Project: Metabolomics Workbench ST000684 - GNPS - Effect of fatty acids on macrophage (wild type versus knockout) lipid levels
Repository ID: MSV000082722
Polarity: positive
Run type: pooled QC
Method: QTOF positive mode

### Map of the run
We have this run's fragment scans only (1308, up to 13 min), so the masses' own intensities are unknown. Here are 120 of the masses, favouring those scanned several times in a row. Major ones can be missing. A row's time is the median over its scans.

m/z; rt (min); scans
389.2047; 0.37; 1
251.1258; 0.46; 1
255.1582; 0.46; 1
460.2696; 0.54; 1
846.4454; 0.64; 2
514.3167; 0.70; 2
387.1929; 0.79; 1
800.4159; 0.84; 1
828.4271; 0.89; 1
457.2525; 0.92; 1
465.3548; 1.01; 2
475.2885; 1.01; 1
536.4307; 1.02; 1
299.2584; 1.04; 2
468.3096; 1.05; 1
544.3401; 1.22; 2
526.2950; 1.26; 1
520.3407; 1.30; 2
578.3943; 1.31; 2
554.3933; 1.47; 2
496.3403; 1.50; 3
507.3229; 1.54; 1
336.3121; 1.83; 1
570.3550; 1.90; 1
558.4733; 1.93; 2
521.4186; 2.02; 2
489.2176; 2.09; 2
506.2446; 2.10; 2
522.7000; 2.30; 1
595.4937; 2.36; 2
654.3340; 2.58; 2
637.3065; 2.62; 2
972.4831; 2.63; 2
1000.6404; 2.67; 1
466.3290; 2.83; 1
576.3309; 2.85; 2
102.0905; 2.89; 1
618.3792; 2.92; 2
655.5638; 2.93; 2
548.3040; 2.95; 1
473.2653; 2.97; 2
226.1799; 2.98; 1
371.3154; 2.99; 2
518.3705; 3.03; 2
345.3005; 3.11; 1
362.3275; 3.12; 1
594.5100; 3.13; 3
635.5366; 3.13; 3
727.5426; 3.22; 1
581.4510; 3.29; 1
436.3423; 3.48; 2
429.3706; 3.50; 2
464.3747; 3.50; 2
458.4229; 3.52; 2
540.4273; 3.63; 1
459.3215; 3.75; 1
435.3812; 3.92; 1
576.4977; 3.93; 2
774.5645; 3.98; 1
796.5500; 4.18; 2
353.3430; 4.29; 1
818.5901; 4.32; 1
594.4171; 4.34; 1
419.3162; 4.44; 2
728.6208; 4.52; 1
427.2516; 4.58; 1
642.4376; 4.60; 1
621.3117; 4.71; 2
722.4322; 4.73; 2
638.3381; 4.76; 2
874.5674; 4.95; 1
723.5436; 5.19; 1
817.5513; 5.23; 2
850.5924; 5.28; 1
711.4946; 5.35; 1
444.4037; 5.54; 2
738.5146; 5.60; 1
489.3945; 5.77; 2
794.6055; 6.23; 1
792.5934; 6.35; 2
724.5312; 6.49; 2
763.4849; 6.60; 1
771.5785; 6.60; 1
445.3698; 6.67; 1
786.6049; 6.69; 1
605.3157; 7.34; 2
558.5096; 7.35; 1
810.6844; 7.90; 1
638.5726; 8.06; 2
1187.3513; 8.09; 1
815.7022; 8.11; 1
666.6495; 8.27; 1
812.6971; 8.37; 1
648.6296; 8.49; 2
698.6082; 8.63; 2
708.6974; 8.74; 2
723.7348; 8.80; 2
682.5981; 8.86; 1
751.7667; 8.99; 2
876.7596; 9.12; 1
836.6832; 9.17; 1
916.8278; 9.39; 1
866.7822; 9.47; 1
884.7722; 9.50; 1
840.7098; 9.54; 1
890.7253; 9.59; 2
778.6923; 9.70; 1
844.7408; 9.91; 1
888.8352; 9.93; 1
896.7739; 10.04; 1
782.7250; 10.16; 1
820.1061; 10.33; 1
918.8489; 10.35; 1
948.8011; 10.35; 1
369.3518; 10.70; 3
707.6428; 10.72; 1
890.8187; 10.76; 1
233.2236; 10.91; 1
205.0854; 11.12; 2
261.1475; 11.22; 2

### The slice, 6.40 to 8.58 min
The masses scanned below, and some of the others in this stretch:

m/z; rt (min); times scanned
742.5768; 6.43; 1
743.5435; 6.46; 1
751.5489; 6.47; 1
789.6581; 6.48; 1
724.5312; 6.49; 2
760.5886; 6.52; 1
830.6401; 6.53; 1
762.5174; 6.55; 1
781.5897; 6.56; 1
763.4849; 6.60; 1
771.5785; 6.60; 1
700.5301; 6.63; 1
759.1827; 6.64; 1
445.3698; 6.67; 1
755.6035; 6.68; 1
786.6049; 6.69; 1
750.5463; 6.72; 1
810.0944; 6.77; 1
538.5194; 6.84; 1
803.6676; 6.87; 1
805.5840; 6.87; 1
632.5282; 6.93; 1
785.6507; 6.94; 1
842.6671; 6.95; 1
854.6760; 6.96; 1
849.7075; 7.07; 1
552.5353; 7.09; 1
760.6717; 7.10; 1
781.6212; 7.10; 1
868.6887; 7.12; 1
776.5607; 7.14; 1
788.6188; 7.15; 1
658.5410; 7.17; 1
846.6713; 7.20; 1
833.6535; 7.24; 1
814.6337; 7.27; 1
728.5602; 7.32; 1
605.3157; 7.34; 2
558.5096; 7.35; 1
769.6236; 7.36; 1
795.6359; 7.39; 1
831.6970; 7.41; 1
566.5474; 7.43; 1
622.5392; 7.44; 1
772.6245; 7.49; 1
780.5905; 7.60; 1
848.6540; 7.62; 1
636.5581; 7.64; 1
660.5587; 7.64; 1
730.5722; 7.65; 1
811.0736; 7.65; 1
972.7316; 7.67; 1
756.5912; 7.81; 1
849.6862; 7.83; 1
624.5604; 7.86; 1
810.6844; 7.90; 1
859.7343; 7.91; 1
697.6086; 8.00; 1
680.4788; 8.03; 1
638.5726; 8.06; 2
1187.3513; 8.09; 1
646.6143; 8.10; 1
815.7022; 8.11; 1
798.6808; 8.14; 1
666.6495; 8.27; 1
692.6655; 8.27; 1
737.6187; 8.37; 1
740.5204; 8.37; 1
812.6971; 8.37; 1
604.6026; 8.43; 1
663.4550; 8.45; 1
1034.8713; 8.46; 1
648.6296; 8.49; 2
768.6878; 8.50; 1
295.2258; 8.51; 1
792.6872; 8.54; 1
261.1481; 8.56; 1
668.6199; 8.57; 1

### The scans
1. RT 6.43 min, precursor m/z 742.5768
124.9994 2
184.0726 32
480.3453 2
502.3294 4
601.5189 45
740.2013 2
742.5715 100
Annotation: Level 3: PC O-34:3 | C42H80NO7P | [M+H]+. Only the total of carbons and double bonds is known.
Peak formulas, by exact mass: 124.9994 C2H6O4P+; 184.0726 C5H15NO4P+; 502.3294 C26H49NO6P+; 601.5189 C39H69O4+; 742.5715 C42H81NO7P+ (precursor)

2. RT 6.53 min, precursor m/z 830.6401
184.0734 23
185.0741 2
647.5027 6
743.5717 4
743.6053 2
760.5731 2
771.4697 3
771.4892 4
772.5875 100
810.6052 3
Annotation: Best ion formula, uncertain: C45H89N3O8P+. Another ion of the same compound would help confirm this.
Peak formulas, by exact mass: 184.0734 C5H15NO4P+; 647.5027 C36H72O7P+; 772.5875 C43H83NO8P+

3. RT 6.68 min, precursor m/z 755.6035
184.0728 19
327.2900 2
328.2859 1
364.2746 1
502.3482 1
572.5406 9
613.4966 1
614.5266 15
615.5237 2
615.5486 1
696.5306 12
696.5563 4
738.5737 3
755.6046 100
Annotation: Best ion formula, uncertain: C41H85N2NaO6P+. Another ion of the same compound would help confirm this.
Peak formulas, by exact mass: 572.5406 C38H70NO2+; 613.4966 C36H70O5P+; 696.5306 C38H76NNaO6P+; 738.5737 C41H82NNaO6P+; 755.6046 C41H85N2NaO6P+ (precursor)

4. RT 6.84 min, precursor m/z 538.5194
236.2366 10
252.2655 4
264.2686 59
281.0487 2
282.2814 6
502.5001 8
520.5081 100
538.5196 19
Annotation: Ion C34H68NO3+, likely [M+H]+ of C34H67NO3; structure open.
Peak formulas, by exact mass: 236.2366 C16H30N+; 264.2686 C18H34N+; 502.5001 C34H64NO+; 520.5081 C34H66NO2+; 538.5196 C34H68NO3+ (precursor)

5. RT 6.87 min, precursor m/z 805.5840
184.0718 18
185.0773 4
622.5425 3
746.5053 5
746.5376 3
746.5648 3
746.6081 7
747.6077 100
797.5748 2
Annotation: Best ion formula, uncertain: C46H82N2O7P+. Another ion of the same compound would help confirm this.

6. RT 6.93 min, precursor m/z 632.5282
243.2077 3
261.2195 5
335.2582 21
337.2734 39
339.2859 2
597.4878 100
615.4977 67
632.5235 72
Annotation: The fragments point to diacylglycerol: DG 18:2_18:3, C39H66O5, [M+NH4]+. Double-bond positions are not determined.
Peak formulas, by exact mass: 261.2195 C18H29O+; 335.2582 C21H35O3+; 337.2734 C21H37O3+; 597.4878 C39H65O4+; 615.4977 C39H67O5+; 632.5235 C39H70NO5+ (precursor)

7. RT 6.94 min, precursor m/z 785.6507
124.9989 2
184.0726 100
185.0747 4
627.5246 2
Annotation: Lipid: SM 40:2;O2 (C45H89N2O6P, [M+H]+).
Peak formulas, by exact mass: 184.0726 C5H15NO4P+

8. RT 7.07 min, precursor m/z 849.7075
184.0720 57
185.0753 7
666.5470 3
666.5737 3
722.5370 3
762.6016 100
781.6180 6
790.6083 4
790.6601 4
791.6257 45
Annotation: The ion is C47H98N2O8P+.
Peak formulas, by exact mass: 184.0720 C5H15NO4P+; 762.6016 C42H85NO8P+; 791.6257 C43H88N2O8P+

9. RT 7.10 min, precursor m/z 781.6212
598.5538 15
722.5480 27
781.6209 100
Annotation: Ion C43H87N2NaO6P+, likely [M+Na]+ of C43H87N2O6P; structure open.
Peak formulas, by exact mass: 722.5480 C40H78NNaO6P+; 781.6209 C43H87N2NaO6P+ (precursor)

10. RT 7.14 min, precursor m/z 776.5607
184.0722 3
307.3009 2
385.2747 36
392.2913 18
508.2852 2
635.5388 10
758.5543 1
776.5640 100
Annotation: The ion is best explained as C45H79NO7P+.
Peak formulas, by exact mass: 184.0722 C5H15NO4P+; 385.2747 C25H37O3+; 635.5388 C43H71O3+; 776.5640 C45H79NO7P+ (precursor)

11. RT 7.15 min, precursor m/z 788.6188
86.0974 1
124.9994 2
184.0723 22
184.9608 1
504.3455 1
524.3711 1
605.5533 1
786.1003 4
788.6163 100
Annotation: PC 36:1, C44H86NO8P, [M+H]+; phosphatidylcholine by its class-specific fragments.
Peak formulas, by exact mass: 124.9994 C2H6O4P+; 184.0723 C5H15NO4P+; 524.3711 C26H55NO7P+; 788.6163 C44H87NO8P+ (precursor)

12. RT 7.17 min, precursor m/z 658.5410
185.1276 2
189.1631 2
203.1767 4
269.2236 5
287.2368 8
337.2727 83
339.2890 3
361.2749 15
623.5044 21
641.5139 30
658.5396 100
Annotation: [M+NH4]+ of DG 18:2_20:4, C41H68O5 (rule-based lipid annotation).
Peak formulas, by exact mass: 287.2368 C20H31O+; 337.2727 C21H37O3+; 623.5044 C41H67O4+; 641.5139 C41H69O5+; 658.5396 C41H72NO5+ (precursor)

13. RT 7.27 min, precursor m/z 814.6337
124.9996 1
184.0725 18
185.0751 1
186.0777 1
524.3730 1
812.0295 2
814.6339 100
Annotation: [M+H]+ of PC 38:2, C46H88NO8P (rule-based lipid annotation). Sum composition; the individual chains are not resolved.
Peak formulas, by exact mass: 124.9996 C2H6O4P+; 184.0725 C5H15NO4P+; 814.6339 C46H89NO8P+ (precursor)

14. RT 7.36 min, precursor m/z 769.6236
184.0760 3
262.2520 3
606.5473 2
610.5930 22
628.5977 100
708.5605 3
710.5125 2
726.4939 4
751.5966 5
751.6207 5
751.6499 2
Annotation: The ion is C44H86N2O6P+.

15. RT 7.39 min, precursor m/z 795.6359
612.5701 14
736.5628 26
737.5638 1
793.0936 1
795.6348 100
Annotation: Ion C44H89N2NaO6P+, likely [M+Na]+ of C44H89N2O6P; structure open.
Peak formulas, by exact mass: 736.5628 C41H80NNaO6P+; 795.6348 C44H89N2NaO6P+ (precursor)

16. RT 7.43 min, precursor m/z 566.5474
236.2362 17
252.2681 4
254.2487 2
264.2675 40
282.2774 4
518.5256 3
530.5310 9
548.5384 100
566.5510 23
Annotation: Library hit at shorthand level: Cer 36:1;O2 | C36H71NO3 | [M+H]+. Sum composition; the individual chains are not resolved.
Peak formulas, by exact mass: 252.2681 C17H34N+; 264.2675 C18H34N+; 282.2774 C18H36NO+; 518.5256 C35H68NO+; 530.5310 C36H68NO+; 548.5384 C36H70NO2+; 566.5510 C36H72NO3+ (precursor)

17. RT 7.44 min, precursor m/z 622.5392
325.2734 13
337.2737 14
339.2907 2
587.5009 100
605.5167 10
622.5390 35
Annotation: Best ion formula, uncertain: C38H72NO5+.
Peak formulas, by exact mass: 325.2734 C20H37O3+; 337.2737 C21H37O3+; 587.5009 C38H67O4+; 605.5167 C38H69O5+; 622.5390 C38H72NO5+ (precursor)

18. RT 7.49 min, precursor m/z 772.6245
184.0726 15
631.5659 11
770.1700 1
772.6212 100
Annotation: Ion C44H87NO7P+, likely [M+H]+ of C44H86NO7P; structure open. Class: Glycerophospholipids.
Peak formulas, by exact mass: 184.0726 C5H15NO4P+; 631.5659 C41H75O4+; 772.6212 C44H87NO7P+ (precursor)

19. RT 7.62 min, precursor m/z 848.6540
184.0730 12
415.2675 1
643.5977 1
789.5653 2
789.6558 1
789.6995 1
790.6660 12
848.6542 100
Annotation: Lipid: PC O-42:6 (C50H90NO7P, [M+H]+).
Peak formulas, by exact mass: 184.0730 C5H15NO4P+; 643.5977 C43H79O3+; 848.6542 C50H91NO7P+ (precursor)

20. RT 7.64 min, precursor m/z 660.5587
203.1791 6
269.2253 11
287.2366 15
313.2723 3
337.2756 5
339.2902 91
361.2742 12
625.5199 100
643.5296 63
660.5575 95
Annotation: DG 18:1_20:4, C41H70O5, [M+NH4]+; diacylglycerol by its class-specific fragments. Chain lengths come from the fragments; sn-positions and double-bond positions are open.
Peak formulas, by exact mass: 203.1791 C15H23+; 269.2253 C20H29+; 287.2366 C20H31O+; 339.2902 C21H39O3+; 361.2742 C23H37O3+; 625.5199 C41H69O4+; 643.5296 C41H71O5+; 660.5575 C41H74NO5+ (precursor)

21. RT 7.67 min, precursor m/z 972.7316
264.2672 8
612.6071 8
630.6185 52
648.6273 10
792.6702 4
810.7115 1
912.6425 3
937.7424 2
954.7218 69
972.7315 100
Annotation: Hex2Cer 18:1;O2/24:1, C54H101NO13, [M+H]+ (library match).
Peak formulas, by exact mass: 264.2672 C18H34N+; 612.6071 C42H78NO+; 630.6185 C42H80NO2+; 954.7218 C54H100NO12+; 972.7315 C54H102NO13+ (precursor)

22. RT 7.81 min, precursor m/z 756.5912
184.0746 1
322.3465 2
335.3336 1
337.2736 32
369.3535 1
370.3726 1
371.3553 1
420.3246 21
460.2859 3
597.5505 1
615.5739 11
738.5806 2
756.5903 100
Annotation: Ion C43H83NO7P+, likely [M+H]+ of C43H82NO7P; structure open.
Peak formulas, by exact mass: 322.3465 C22H44N+; 337.2736 C21H37O3+; 420.3246 C22H47NO4P+; 738.5806 C43H81NO6P+; 756.5903 C43H83NO7P+ (precursor)

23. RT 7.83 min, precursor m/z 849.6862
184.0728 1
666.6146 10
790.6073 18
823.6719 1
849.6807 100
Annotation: [M+Na]+ of SM 43:2;O2, C48H95N2O6P.
Peak formulas, by exact mass: 790.6073 C45H86NNaO6P+; 849.6807 C48H95N2NaO6P+ (precursor)

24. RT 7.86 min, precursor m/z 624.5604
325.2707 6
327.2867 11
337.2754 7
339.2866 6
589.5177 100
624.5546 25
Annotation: Ion C38H74NO5+, likely [M+NH4]+ of C38H70O5; structure open.
Peak formulas, by exact mass: 327.2867 C20H39O3+; 339.2866 C21H39O3+; 589.5177 C38H69O4+; 624.5546 C38H74NO5+ (precursor)

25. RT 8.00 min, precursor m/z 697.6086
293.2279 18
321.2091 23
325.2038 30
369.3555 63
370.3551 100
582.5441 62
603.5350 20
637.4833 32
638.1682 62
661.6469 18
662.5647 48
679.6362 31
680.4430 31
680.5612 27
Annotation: No confident match or formula.

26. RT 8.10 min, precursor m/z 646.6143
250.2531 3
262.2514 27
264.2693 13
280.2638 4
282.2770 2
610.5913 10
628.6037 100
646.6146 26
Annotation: Ion C42H80NO3+, likely [M+H]+ of C42H79NO3; structure open. Class: Sphingolipids.
Peak formulas, by exact mass: 262.2514 C18H32N+; 264.2693 C18H34N+; 280.2638 C18H34NO+; 610.5913 C42H76NO+; 628.6037 C42H78NO2+; 646.6146 C42H80NO3+ (precursor)

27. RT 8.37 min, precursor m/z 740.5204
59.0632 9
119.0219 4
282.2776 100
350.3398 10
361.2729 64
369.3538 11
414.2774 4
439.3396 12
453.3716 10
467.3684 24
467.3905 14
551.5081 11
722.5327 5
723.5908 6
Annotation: Ion C41H75NO8P+, likely [M+H]+ of C41H74NO8P; structure open. This scan alone may not settle the call.
Peak formulas, by exact mass: 282.2776 C18H36NO+; 350.3398 C23H44NO+; 361.2729 C23H37O3+; 439.3396 C26H47O5+; 551.5081 C38H65NO+•
Possible structures for C41H74NO8P [M+H]+ (probability): CCC=CCC=CCC=CCC=CCCCCCCC(=O)OCC(O)COP(=O)(O)OCCNC(=O)CCCCCCCCCCCCCCC (37%); not listed (63%)

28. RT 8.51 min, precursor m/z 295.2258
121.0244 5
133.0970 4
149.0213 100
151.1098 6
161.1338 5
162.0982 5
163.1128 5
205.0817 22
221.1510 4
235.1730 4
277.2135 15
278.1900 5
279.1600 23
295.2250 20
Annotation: Best ion formula, uncertain: C18H31O3+. This spectrum alone may not be enough to confirm it. Much of the strong signal is not assigned to this ion.

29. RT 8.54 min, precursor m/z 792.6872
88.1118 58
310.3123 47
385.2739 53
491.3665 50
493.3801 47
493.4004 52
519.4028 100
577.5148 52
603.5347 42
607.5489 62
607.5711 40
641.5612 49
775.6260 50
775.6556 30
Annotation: Precursor loses NH3 to 775.6556. By mass alone: 88.1118 C5H14N+.

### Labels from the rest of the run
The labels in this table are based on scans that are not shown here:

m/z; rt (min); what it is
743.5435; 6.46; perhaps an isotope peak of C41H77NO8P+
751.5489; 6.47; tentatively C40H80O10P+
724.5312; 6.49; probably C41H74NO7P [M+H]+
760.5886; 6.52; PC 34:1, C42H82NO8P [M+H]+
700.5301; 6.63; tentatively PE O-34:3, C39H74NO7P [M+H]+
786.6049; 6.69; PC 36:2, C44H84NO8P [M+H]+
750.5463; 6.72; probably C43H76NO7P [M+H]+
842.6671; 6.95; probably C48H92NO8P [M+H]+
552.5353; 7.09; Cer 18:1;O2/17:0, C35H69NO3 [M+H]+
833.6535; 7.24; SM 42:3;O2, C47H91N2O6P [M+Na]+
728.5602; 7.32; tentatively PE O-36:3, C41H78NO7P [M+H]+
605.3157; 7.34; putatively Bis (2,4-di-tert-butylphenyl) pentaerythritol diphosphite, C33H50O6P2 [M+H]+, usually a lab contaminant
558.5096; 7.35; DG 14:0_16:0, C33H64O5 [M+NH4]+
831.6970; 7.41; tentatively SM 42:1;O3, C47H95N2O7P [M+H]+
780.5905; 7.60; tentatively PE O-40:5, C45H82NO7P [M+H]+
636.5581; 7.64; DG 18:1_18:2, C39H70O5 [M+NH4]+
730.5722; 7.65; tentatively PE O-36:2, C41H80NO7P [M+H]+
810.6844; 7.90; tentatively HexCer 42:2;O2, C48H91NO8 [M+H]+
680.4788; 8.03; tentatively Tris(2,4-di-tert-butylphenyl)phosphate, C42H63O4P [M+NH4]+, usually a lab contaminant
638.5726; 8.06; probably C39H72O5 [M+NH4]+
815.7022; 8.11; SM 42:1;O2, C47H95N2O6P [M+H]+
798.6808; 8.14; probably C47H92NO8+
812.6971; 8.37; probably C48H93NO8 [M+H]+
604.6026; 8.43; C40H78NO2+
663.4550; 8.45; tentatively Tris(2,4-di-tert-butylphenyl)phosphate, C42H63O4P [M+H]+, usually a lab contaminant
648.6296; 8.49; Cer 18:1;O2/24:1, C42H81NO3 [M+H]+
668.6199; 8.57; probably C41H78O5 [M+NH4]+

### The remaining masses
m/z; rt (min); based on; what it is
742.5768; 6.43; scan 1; PC O-34:3, C42H80NO7P [M+H]+
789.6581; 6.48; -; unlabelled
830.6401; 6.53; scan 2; tentatively C45H89N3O8P+
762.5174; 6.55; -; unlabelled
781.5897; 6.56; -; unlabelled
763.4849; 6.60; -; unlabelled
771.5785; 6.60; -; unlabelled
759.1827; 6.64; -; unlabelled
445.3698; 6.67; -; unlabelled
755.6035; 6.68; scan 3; tentatively C41H85N2NaO6P+
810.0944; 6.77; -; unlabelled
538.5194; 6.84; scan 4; probably C34H67NO3 [M+H]+
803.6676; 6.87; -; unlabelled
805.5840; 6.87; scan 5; tentatively C46H82N2O7P+
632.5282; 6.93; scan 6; DG 18:2_18:3, C39H66O5 [M+NH4]+
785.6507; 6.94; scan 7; SM 40:2;O2, C45H89N2O6P [M+H]+
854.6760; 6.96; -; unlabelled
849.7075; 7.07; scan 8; C47H98N2O8P+
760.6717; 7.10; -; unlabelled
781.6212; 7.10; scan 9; probably C43H87N2O6P [M+Na]+
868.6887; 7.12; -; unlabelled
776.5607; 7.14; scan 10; C45H79NO7P+
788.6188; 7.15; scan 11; PC 36:1, C44H86NO8P [M+H]+
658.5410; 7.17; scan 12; DG 18:2_20:4, C41H68O5 [M+NH4]+
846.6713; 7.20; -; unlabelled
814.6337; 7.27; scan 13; PC 38:2, C46H88NO8P [M+H]+
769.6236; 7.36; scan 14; probably C44H86N2O6P+
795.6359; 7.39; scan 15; probably C44H89N2O6P [M+Na]+
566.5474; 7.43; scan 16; putatively Cer 36:1;O2, C36H71NO3 [M+H]+
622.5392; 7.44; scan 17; tentatively C38H72NO5+
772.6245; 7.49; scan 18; probably C44H86NO7P [M+H]+
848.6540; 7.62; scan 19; PC O-42:6, C50H90NO7P [M+H]+
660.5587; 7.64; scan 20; DG 18:1_20:4, C41H70O5 [M+NH4]+
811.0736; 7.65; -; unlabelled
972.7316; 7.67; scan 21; putatively Hex2Cer 18:1;O2/24:1, C54H101NO13 [M+H]+
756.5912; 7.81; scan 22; probably C43H82NO7P [M+H]+
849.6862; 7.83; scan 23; SM 43:2;O2, C48H95N2O6P [M+Na]+
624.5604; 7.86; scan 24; probably C38H70O5 [M+NH4]+
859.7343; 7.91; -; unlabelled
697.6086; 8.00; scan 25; unlabelled
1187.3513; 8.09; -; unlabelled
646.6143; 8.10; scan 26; probably C42H79NO3 [M+H]+
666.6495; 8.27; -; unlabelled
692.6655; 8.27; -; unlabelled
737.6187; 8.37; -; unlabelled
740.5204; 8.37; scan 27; probably C41H74NO8P [M+H]+
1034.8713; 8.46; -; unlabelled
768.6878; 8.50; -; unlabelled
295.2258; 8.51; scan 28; tentatively C18H31O3+ (the spectrum may be mixed)
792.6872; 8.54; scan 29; unlabelled
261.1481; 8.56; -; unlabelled